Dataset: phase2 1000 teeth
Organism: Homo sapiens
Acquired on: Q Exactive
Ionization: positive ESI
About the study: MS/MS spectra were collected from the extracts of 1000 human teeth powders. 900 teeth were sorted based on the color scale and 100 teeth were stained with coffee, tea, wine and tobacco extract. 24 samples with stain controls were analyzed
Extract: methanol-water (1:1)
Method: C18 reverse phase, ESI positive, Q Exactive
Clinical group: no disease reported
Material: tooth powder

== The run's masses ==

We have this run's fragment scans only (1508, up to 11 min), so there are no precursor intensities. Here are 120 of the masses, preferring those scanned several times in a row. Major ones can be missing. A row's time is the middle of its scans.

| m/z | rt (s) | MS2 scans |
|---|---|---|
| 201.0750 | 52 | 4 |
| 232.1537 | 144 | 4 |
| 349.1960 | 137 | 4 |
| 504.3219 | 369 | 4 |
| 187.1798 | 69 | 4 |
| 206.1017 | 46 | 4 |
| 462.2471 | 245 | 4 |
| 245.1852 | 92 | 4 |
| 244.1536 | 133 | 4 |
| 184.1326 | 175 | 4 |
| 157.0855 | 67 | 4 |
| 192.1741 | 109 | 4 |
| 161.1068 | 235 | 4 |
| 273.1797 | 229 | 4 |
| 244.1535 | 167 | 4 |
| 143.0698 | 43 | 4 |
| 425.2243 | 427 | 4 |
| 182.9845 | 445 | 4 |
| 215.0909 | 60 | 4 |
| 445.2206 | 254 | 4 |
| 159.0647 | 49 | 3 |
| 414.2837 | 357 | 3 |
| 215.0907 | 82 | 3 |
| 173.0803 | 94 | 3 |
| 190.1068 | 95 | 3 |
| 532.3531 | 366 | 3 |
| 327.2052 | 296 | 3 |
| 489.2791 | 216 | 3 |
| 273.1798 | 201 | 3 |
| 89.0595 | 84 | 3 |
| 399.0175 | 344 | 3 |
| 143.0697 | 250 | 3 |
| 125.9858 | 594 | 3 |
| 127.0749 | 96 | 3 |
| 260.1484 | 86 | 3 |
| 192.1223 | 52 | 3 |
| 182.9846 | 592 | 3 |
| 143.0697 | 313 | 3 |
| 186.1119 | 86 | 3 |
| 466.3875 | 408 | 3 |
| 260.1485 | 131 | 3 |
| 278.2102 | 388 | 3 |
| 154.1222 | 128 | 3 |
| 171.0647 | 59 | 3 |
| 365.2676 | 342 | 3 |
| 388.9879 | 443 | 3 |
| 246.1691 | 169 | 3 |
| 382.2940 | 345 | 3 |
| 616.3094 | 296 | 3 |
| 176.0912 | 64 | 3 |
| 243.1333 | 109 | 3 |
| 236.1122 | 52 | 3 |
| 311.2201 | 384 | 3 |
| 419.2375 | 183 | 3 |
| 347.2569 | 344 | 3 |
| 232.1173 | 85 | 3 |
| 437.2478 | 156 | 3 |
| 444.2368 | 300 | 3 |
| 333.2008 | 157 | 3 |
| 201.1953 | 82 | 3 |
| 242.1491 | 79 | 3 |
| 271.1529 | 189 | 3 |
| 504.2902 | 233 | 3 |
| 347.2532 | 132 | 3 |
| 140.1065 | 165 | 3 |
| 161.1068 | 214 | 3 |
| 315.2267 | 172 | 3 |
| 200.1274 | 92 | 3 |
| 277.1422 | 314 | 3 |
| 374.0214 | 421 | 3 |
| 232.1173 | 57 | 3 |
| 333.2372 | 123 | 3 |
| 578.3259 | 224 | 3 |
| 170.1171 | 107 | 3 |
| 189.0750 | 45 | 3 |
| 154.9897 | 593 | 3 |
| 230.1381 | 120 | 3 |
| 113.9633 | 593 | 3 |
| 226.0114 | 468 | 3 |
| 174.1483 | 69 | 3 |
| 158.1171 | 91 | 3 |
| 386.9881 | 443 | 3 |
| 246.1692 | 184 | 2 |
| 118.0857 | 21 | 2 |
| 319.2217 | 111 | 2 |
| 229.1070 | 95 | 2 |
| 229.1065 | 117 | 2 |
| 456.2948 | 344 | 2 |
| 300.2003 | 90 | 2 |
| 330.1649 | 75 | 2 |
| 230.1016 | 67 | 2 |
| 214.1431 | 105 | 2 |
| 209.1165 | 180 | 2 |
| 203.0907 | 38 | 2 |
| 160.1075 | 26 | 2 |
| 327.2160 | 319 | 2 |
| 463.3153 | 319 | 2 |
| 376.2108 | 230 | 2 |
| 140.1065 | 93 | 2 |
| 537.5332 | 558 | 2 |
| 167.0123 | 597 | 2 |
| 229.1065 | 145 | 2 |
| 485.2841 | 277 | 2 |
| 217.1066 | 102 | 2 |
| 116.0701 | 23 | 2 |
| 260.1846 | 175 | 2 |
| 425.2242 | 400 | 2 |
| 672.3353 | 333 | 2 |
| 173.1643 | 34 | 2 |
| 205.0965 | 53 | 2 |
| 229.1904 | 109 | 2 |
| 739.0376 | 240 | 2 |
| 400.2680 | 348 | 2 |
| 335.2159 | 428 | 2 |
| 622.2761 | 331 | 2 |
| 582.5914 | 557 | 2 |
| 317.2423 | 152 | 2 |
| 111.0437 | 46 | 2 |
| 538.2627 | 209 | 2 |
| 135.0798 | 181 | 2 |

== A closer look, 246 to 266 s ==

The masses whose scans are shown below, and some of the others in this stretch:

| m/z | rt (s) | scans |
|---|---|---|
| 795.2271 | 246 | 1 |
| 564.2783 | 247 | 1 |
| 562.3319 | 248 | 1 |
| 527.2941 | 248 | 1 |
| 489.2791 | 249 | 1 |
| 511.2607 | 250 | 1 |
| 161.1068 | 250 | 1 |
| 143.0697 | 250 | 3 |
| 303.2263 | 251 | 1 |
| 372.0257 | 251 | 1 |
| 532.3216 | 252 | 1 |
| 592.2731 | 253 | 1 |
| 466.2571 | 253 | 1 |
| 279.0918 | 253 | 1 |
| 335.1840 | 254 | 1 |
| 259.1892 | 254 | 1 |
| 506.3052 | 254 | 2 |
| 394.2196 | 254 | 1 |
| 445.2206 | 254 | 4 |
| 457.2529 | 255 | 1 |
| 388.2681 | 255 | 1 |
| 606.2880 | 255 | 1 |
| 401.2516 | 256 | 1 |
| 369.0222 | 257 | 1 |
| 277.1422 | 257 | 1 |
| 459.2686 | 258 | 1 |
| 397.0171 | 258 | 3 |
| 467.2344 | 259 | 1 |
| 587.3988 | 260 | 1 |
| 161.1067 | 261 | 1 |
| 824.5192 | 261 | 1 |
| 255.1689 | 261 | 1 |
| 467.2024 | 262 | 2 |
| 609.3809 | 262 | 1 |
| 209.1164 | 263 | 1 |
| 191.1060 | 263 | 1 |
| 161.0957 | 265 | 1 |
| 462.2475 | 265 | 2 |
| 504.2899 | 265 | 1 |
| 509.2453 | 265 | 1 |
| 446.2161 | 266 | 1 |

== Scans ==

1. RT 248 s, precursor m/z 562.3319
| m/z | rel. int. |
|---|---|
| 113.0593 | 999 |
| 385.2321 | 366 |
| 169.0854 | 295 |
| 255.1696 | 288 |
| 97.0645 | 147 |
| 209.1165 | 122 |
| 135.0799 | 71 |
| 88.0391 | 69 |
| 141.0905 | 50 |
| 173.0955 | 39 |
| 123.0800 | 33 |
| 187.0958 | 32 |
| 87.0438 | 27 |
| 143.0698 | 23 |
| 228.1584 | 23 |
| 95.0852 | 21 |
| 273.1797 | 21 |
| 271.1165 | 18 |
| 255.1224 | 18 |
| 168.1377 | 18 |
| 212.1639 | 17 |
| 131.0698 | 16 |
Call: Fragments with one fitting formula: 135.0799 C9H11O+, 113.0593 C6H9O2+, 97.0645 C6H9O+, 88.0391 C3H6NO2+.

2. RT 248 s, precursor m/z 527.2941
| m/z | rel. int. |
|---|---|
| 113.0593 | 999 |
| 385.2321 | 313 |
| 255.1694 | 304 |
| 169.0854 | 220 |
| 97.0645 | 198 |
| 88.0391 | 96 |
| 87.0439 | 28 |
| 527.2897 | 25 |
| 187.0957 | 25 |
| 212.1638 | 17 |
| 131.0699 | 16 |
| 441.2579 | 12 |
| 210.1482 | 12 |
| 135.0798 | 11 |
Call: Formula candidates: C26H43N2O9+ 0.76. Assuming C26H43N2O9+: fragment formulas: 385.2321 C19H33N2O6+, 255.1694 C13H23N2O3+, 169.0854 C9H13O3+, 113.0593 C6H9O2+, 97.0645 C6H9O+, 88.0391 C3H6NO2+.

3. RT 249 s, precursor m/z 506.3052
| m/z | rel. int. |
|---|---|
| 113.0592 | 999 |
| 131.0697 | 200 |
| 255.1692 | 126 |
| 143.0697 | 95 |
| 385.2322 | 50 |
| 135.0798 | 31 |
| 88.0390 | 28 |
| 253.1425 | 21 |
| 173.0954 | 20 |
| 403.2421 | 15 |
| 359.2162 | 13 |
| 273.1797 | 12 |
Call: Formula candidates: C23H44N3O9+ 0.21. Fragments with one fitting formula: 143.0697 C7H11O3+, 131.0697 C6H11O3+, 113.0592 C6H9O2+.

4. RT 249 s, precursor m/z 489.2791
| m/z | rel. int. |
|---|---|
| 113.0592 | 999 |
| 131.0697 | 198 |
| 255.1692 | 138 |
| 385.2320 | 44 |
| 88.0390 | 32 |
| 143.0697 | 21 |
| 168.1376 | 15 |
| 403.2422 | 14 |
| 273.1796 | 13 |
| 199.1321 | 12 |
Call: Ion formula probably C23H41N2O9+. This ion alone may not settle the call. (p = 0.82).
Annotated peaks:
113.0592: C6H9O2+
131.0697: C6H11O3+
255.1692: C13H23N2O3+
385.2320: C19H33N2O6+

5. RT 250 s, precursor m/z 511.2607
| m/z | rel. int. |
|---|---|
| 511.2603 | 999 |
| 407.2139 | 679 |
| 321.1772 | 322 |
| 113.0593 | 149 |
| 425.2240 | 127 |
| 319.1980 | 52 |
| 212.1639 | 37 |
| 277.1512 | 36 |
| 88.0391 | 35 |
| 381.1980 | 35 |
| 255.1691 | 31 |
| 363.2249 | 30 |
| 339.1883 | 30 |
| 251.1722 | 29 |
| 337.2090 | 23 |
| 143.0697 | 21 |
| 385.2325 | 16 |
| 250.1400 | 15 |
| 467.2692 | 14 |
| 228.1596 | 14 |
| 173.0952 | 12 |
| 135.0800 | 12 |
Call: Fragments with one fitting formula: 113.0593 C6H9O2+, 88.0391 C3H6NO2+.

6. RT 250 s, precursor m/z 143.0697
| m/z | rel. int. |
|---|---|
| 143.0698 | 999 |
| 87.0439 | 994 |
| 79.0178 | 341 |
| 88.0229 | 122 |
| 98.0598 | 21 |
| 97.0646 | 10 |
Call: Likely formula C7H10O3 ([M+H]+, ion C7H11O3+). (p = 0.71).
Ranked candidates for C7H10O3 [M+H]+:
Glycidyl methacrylate, C=C(C)C(=O)OCC1CO1 25%
C#CCOC(=O)CC(C)O (in silico) 13%
not listed 62%
Annotated peaks:
79.0178: C5H3O+
87.0439: C4H7O2+ (C3H4O lost)
143.0698: C7H11O3+ precursor

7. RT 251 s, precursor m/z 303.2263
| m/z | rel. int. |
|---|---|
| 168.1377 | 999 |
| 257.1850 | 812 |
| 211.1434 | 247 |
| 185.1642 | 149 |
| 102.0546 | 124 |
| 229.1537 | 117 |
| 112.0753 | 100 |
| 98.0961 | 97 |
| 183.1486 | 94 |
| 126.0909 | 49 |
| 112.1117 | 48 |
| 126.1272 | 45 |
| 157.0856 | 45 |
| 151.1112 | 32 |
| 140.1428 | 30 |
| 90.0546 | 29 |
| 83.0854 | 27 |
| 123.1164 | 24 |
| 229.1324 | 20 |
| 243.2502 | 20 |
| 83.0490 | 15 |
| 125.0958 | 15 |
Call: Formula candidates: C15H31N2O4+ 0.43. Precursor loses C2H6O to 257.1850. Fragments with one fitting formula: 168.1377 C10H18NO+, 112.0753 C6H10NO+, 102.0546 C4H8NO2+, 98.0961 C6H12N+.

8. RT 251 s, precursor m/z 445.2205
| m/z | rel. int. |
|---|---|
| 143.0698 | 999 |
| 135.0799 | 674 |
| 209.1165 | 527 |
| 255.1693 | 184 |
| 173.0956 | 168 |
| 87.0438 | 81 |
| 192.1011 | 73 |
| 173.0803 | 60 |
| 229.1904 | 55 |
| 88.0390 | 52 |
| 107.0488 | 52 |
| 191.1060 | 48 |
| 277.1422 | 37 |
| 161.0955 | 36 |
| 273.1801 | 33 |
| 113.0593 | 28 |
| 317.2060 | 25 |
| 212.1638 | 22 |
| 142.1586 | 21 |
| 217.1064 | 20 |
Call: Likely formula C25H32O7 ([M+H]+, ion C25H33O7+). (p = 0.96).
Ranked candidates for C25H32O7 [M+H]+:
C=C(C)C(=O)OCC(O)COc1ccc(C(C)(C)c2ccc(OCC(O)CO)cc2)cc1 (in silico) 19%
CC=CC(=O)OCC(O)COc1ccc(C(C)(C)c2ccc(OCC(O)CO)cc2)cc1 (in silico) 3%
not listed 78%
Annotated peaks:
87.0438: C4H7O2+
107.0488: C7H7O+
135.0799: C9H11O+
143.0698: C7H11O3+
173.0803: C8H13O4+
173.0956: C12H13O+
191.1060: C12H15O2+
209.1165: C12H17O3+

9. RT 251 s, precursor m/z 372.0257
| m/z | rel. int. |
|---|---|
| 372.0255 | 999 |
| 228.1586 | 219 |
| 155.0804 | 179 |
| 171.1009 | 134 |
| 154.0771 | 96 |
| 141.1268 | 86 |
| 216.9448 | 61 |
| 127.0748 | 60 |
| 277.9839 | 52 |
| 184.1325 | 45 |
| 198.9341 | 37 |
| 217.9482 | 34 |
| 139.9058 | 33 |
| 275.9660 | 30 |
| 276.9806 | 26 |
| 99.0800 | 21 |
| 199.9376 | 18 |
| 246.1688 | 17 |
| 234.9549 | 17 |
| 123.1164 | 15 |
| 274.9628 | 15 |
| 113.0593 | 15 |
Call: Reads as inorganic or metal-containing ion. A better scan would help confirm this. (p = 0.78)

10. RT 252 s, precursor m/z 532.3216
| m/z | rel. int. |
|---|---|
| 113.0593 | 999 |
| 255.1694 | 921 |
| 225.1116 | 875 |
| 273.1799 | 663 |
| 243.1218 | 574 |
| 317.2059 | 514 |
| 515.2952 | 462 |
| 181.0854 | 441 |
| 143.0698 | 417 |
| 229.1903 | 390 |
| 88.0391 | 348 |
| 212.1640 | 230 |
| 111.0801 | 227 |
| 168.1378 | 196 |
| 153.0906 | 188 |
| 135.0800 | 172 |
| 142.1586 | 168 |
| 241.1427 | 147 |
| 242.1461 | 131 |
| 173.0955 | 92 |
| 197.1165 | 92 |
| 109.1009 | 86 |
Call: Formula candidates: C25H46N3O9+ 0.69. Assuming C25H46N3O9+: fragments: 515.2952 C25H43N2O9+, 317.2059 C15H29N2O5+, 273.1799 C13H25N2O4+, 255.1694 C13H23N2O3+, 243.1218 C12H19O5+, 241.1427 C13H21O4+, 229.1903 C12H25N2O2+, 225.1116 C12H17O4+, 212.1640 C12H22NO2+, 197.1165 C11H17O3+, 181.0854 C10H13O3+, 173.0955 C12H13O+, 168.1378 C10H18NO+, 153.0906 C9H13O2+, 143.0698 C7H11O3+, 142.1586 C9H20N+, 135.0800 C9H11O+, 113.0593 C6H9O2+, 111.0801 C7H11O+, 109.1009 C8H13+, 88.0391 C3H6NO2+. Precursor loses NH3 to 515.2952.

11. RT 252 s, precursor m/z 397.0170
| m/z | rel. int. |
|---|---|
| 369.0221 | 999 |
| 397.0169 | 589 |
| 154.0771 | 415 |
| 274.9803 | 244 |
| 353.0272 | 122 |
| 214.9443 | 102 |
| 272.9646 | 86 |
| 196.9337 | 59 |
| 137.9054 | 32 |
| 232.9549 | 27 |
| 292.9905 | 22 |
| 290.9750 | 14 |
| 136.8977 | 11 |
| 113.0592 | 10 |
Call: Formula candidates: C19H14BrN2O3+ 0.29. Precursor loses CO to 369.0221, CO2 to 353.0272.

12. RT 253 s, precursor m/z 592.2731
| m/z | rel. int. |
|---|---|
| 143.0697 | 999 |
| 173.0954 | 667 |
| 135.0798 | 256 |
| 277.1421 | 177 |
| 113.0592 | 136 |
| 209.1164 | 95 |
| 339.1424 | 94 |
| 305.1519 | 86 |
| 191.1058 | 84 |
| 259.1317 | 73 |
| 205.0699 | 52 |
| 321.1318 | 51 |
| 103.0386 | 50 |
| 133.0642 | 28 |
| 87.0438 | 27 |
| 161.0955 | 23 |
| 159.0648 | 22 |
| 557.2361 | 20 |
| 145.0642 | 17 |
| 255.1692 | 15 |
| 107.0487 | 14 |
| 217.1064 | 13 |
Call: Likely formula C30H38O11 ([M+NH4]+, ion C30H42NO11+). (p = 0.80).
Annotated peaks:
103.0386: C4H7O3+
113.0592: C6H9O2+
135.0798: C9H11O+
143.0697: C7H11O3+
173.0954: C12H13O+
191.1058: C12H15O2+
205.0699: C8H13O6+
209.1164: C12H17O3+
259.1317: C16H19O3+
277.1421: C16H21O4+
305.1519: C21H21O2+
321.1318: C17H21O6+
339.1424: C17H23O7+

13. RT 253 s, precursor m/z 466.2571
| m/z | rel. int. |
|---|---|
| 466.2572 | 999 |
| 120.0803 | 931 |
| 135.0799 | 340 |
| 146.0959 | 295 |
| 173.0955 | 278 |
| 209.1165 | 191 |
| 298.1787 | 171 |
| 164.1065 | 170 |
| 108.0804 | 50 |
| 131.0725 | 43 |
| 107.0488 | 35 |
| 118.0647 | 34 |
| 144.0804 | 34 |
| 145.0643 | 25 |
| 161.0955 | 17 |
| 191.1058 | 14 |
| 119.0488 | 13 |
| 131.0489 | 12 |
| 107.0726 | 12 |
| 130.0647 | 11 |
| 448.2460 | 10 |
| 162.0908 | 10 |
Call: Ion formula probably C28H36NO5+. (p = 0.51).
Annotated peaks:
108.0804: C7H10N+
120.0803: C8H10N+
135.0799: C9H11O+
146.0959: C10H12N+
164.1065: C10H14NO+
173.0955: C12H13O+
209.1165: C12H17O3+
298.1787: C19H24NO2+
466.2572: C28H36NO5+ precursor

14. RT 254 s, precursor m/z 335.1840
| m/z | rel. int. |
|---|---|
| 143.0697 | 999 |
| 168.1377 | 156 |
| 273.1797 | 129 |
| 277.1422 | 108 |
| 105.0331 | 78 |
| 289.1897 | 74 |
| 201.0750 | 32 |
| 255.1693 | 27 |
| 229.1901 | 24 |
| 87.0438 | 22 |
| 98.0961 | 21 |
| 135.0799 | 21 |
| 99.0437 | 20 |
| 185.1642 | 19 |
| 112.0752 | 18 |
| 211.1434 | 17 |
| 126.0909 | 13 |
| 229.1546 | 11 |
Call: Ion formula probably C19H27O5+. (p = 0.64).
Annotated peaks:
105.0331: C7H5O+
143.0697: C7H11O3+
277.1422: C16H21O4+ (C3H6O lost)

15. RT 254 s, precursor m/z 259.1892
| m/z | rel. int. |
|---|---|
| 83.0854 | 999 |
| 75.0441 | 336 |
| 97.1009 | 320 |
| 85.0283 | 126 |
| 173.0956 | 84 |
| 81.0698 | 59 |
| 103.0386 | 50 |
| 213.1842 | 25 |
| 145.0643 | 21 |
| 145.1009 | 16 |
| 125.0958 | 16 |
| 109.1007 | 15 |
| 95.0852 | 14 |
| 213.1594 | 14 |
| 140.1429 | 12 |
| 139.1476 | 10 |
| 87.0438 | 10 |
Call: Likely formula C14H26O4 ([M+H]+, ion C14H27O4+). (p = 0.95).
Ranked candidates for C14H26O4 [M+H]+:
Menthyl 2-hydroxypropyl carbonate, CC(O)COC(=O)OC1CC(C)CCC1C(C)C 8%
CC(C)=CCCC(C)CCOC(=O)C(C)(O)CO (in silico) 5%
CC1CCC(C(C)C)C(OCC(O)COC=O)C1 4%
CC1CCC(C(C)C)C(OC(=O)C(C)(O)CO)C1 4%
not listed 79%
Annotated peaks:
75.0441: C3H7O2+
81.0698: C6H9+
83.0854: C6H11+
85.0283: C4H5O2+
97.1009: C7H13+
103.0386: C4H7O3+

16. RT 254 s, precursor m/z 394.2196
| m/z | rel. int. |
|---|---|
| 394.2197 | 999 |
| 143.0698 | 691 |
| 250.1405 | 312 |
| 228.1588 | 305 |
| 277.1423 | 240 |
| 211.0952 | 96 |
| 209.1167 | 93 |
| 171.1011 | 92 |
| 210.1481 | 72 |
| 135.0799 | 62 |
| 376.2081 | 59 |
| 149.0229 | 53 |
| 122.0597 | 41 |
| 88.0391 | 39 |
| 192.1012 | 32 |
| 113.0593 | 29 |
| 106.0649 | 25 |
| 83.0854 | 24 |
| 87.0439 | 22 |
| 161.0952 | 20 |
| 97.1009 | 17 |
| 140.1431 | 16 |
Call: Formula candidates: C21H32NO6+ 0.75. The first would be C21H31NO6 as [M+H]+. Assuming C21H32NO6+: fragments: 277.1423 C16H21O4+, 228.1588 C12H22NO3+, 211.0952 C11H15O4+, 210.1481 C12H20NO2+, 209.1167 C12H17O3+, 192.1012 C11H14NO2+, 171.1011 C9H15O3+, 149.0229 C8H5O3+, 143.0698 C7H11O3+, 135.0799 C9H11O+, 122.0597 C7H8NO+, 113.0593 C6H9O2+, 88.0391 C3H6NO2+.

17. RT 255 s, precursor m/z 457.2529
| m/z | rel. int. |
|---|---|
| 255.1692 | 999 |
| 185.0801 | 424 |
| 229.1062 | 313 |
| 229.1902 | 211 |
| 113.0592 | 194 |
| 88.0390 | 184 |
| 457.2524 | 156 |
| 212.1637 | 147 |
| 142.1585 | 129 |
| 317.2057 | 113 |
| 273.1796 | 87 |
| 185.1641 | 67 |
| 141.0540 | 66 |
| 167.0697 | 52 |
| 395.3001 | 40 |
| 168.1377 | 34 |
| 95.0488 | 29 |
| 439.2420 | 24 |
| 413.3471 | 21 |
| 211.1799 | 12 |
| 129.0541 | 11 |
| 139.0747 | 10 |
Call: Ion formula probably C22H37N2O8+. (p = 0.51).
Annotated peaks:
88.0390: C3H6NO2+
113.0592: C6H9O2+
141.0540: C7H9O3+
142.1585: C9H20N+
167.0697: C9H11O3+
185.0801: C9H13O4+
185.1641: C10H21N2O+
212.1637: C12H22NO2+
229.1062: C11H17O5+
229.1902: C12H25N2O2+
255.1692: C13H23N2O3+
273.1796: C13H25N2O4+
317.2057: C15H29N2O5+
457.2524: C22H37N2O8+ precursor

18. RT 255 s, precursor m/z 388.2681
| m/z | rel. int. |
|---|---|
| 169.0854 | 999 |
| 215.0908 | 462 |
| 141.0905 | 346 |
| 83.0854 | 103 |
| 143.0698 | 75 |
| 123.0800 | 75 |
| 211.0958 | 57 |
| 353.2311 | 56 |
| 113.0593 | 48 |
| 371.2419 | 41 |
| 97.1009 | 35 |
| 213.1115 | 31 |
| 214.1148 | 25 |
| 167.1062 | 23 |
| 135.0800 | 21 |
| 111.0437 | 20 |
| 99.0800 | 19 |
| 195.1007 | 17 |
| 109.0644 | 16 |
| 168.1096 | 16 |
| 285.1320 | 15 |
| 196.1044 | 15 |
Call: Composition C20H38NO6+; not identified further. (p = 0.90).
Annotated peaks:
83.0854: C6H11+
113.0593: C6H9O2+
123.0800: C8H11O+
141.0905: C8H13O2+
143.0698: C7H11O3+
169.0854: C9H13O3+
211.0958: C11H15O4+
215.0908: C10H15O5+
353.2311: C20H33O5+ (H2O + NH3 lost)
371.2419: C20H35O6+ (NH3 lost)

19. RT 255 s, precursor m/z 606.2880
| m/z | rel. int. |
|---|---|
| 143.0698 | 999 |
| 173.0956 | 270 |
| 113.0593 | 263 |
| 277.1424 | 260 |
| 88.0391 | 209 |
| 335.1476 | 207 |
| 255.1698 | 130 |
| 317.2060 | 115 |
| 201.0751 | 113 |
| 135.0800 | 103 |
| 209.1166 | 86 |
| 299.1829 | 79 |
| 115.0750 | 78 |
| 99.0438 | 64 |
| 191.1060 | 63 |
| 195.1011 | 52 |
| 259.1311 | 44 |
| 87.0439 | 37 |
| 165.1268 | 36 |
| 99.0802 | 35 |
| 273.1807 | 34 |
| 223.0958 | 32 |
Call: Ion formula probably C31H44NO11+. (p = 0.51).
Annotated peaks:
88.0391: C3H6NO2+
99.0438: C5H7O2+
113.0593: C6H9O2+
115.0750: C6H11O2+
135.0800: C9H11O+
143.0698: C7H11O3+
173.0956: C12H13O+
191.1060: C12H15O2+
195.1011: C11H15O3+
201.0751: C9H13O5+
209.1166: C12H17O3+
259.1311: C16H19O3+
277.1424: C16H21O4+
335.1476: C18H23O6+

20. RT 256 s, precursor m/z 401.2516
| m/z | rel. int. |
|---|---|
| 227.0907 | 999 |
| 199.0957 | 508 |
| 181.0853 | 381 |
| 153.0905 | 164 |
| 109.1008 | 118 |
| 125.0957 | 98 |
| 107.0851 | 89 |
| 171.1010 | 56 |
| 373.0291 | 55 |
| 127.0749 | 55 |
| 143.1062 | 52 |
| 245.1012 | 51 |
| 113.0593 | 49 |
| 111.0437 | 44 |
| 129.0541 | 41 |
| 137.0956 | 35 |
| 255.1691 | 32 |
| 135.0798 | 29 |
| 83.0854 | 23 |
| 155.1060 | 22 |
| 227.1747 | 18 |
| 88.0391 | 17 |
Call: Formula candidates: C21H37O7+ 0.89. The first would be C21H36O7 as [M+H]+. Assuming C21H37O7+: fragments: 245.1012 C11H17O6+, 227.0907 C11H15O5+, 199.0957 C10H15O4+, 181.0853 C10H13O3+, 171.1010 C9H15O3+, 153.0905 C9H13O2+, 143.1062 C8H15O2+, 129.0541 C6H9O3+, 127.0749 C7H11O2+, 125.0957 C8H13O+, 113.0593 C6H9O2+, 111.0437 C6H7O2+, 109.1008 C8H13+, 107.0851 C8H11+.

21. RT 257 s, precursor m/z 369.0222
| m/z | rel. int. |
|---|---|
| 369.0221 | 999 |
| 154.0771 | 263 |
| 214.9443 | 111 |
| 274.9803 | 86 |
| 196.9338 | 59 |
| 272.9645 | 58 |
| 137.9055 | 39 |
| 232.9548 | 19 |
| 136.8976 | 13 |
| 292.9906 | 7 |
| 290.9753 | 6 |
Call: Reads as inorganic or metal-containing ion. (p = 0.80)

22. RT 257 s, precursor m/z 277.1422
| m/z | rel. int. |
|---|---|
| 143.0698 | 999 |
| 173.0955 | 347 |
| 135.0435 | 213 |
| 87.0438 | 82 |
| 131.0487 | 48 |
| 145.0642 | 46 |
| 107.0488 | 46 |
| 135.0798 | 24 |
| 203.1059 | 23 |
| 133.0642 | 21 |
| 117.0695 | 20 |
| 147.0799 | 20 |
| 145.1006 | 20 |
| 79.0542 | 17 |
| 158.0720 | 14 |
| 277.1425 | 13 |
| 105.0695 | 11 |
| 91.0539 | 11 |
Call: Ion formula probably C16H21O4+. (p = 0.53).
Annotated peaks:
87.0438: C4H7O2+
107.0488: C7H7O+
131.0487: C9H7O+
135.0435: C8H7O2+
143.0698: C7H11O3+
145.0642: C10H9O+
173.0955: C12H13O+
277.1425: C16H21O4+ precursor

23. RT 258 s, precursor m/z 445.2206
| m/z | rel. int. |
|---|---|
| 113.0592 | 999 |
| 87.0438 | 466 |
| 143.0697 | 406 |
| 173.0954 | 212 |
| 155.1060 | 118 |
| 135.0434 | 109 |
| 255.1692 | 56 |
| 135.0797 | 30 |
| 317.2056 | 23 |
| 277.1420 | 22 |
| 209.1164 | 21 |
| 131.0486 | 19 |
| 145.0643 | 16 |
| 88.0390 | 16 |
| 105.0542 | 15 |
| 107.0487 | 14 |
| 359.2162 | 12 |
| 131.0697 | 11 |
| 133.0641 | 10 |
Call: Likely formula C25H32O7 ([M+H]+, ion C25H33O7+). (p = 0.85).
Ranked candidates for C25H32O7 [M+H]+:
C=C(C)C(=O)OCC(O)COc1ccc(C(C)(C)c2ccc(OCC(O)CO)cc2)cc1 (in silico) 10%
not listed 90%
Annotated peaks:
87.0438: C4H7O2+
113.0592: C6H9O2+
135.0434: C8H7O2+
143.0697: C7H11O3+
155.1060: C9H15O2+
173.0954: C12H13O+

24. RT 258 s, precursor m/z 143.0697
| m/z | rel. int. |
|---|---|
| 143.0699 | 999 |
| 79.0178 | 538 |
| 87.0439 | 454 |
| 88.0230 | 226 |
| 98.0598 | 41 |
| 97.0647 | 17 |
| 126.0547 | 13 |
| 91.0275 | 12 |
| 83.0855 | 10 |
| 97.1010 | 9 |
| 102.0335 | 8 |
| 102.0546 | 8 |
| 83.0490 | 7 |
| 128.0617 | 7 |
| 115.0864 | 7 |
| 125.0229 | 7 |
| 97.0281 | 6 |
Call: Likely formula C7H10O3 ([M+H]+, ion C7H11O3+). (p = 0.71).
Ranked candidates for C7H10O3 [M+H]+:
Glycidyl methacrylate, C=C(C)C(=O)OCC1CO1 13%
C#CCOC(=O)CC(C)O (in silico) 13%
not listed 74%
Annotated peaks:
79.0178: C5H3O+
87.0439: C4H7O2+ (C3H4O lost)
143.0699: C7H11O3+ precursor

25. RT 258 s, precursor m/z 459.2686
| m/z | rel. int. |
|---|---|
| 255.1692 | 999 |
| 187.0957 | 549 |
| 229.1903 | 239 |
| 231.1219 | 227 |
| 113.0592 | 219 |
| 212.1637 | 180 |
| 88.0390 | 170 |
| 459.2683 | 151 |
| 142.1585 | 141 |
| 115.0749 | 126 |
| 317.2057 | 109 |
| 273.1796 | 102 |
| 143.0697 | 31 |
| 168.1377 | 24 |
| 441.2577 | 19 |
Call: Likely formula C22H38N2O8 ([M+H]+, ion C22H39N2O8+). (p = 0.81).
Annotated peaks:
88.0390: C3H6NO2+
113.0592: C6H9O2+
115.0749: C6H11O2+
142.1585: C9H20N+
187.0957: C9H15O4+
212.1637: C12H22NO2+
229.1903: C12H25N2O2+
231.1219: C11H19O5+
255.1692: C13H23N2O3+
273.1796: C13H25N2O4+
317.2057: C15H29N2O5+
459.2683: C22H39N2O8+ precursor

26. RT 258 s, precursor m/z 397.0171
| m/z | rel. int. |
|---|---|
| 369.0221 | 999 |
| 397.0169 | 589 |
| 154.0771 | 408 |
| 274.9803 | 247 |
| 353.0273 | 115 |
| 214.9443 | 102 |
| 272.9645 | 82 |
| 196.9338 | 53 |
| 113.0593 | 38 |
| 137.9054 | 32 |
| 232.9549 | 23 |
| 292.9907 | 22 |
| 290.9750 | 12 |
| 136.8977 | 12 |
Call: Formula candidates: C19H14BrN2O3+ 0.10. Precursor loses CO to 369.0221, CO2 to 353.0273.

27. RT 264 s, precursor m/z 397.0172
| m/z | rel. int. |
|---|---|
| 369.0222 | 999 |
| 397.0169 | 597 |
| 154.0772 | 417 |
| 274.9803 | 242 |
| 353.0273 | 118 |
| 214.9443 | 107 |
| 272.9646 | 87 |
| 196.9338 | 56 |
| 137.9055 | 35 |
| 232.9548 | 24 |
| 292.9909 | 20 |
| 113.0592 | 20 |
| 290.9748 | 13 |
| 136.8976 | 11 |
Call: Precursor loses CO to 369.0222, CO2 to 353.0273.

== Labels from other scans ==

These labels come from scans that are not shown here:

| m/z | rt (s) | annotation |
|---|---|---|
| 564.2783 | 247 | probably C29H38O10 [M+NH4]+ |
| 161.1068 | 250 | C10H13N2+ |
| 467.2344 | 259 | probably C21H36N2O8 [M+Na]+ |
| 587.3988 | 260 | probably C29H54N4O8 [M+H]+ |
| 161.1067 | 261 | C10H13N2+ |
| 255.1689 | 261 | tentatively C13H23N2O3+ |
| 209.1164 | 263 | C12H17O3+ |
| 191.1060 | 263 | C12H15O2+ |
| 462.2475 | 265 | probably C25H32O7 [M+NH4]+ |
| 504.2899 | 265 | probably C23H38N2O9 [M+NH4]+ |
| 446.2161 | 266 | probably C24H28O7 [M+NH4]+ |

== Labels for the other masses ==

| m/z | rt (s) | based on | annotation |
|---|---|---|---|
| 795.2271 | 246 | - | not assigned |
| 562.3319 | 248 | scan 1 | not assigned |
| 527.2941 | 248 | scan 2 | not assigned |
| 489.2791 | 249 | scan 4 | tentatively C23H41N2O9+ |
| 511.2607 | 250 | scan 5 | not assigned |
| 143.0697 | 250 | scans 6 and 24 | probably C7H10O3 [M+H]+ |
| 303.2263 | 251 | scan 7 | not assigned |
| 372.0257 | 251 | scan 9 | probably an inorganic or metal-containing ion |
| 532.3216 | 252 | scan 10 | not assigned |
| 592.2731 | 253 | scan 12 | probably C30H38O11 [M+NH4]+ |
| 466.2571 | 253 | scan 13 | tentatively C28H36NO5+ |
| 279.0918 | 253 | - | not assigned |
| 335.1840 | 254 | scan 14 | tentatively C19H27O5+ |
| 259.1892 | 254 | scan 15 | probably C14H26O4 [M+H]+ |
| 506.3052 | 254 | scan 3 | not assigned |
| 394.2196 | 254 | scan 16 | not assigned |
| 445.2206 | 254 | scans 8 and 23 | probably C25H32O7 [M+H]+ |
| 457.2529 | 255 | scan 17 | tentatively C22H37N2O8+ |
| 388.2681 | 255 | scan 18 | C20H38NO6+ |
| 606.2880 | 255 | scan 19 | tentatively C31H44NO11+ |
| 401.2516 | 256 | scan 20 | not assigned |
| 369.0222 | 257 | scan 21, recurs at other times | probably an inorganic or metal-containing ion (perhaps background, or a peak's tail) |
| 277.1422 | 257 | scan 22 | tentatively C16H21O4+ |
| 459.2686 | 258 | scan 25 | probably C22H38N2O8 [M+H]+ |
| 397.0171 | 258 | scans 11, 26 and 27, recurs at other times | not assigned (perhaps background, or a peak's tail) |
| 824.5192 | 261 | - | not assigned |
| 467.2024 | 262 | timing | probably [M+Na]+ of the molecule that gives 462.2475 (C25H32O7) |
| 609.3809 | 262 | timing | probably [M+Na]+ of the molecule that gives 587.3988 (C29H54N4O8) |
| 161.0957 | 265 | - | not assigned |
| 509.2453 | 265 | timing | probably [M+Na]+ of the molecule that gives 504.2899 (C23H38N2O9) |

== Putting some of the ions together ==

- At 260 s, 2 masses probably come from one molecule, C29H54N4O8: 587.3988 [M+H]+ and 609.3809 [M+Na]+.
- At 265 s, 2 masses probably come from one molecule, C25H32O7: 462.2475 [M+NH4]+ and 467.2024 [M+Na]+.
- At 265 s, 2 masses probably come from one molecule, C23H38N2O9: 504.2899 [M+NH4]+ and 509.2453 [M+Na]+.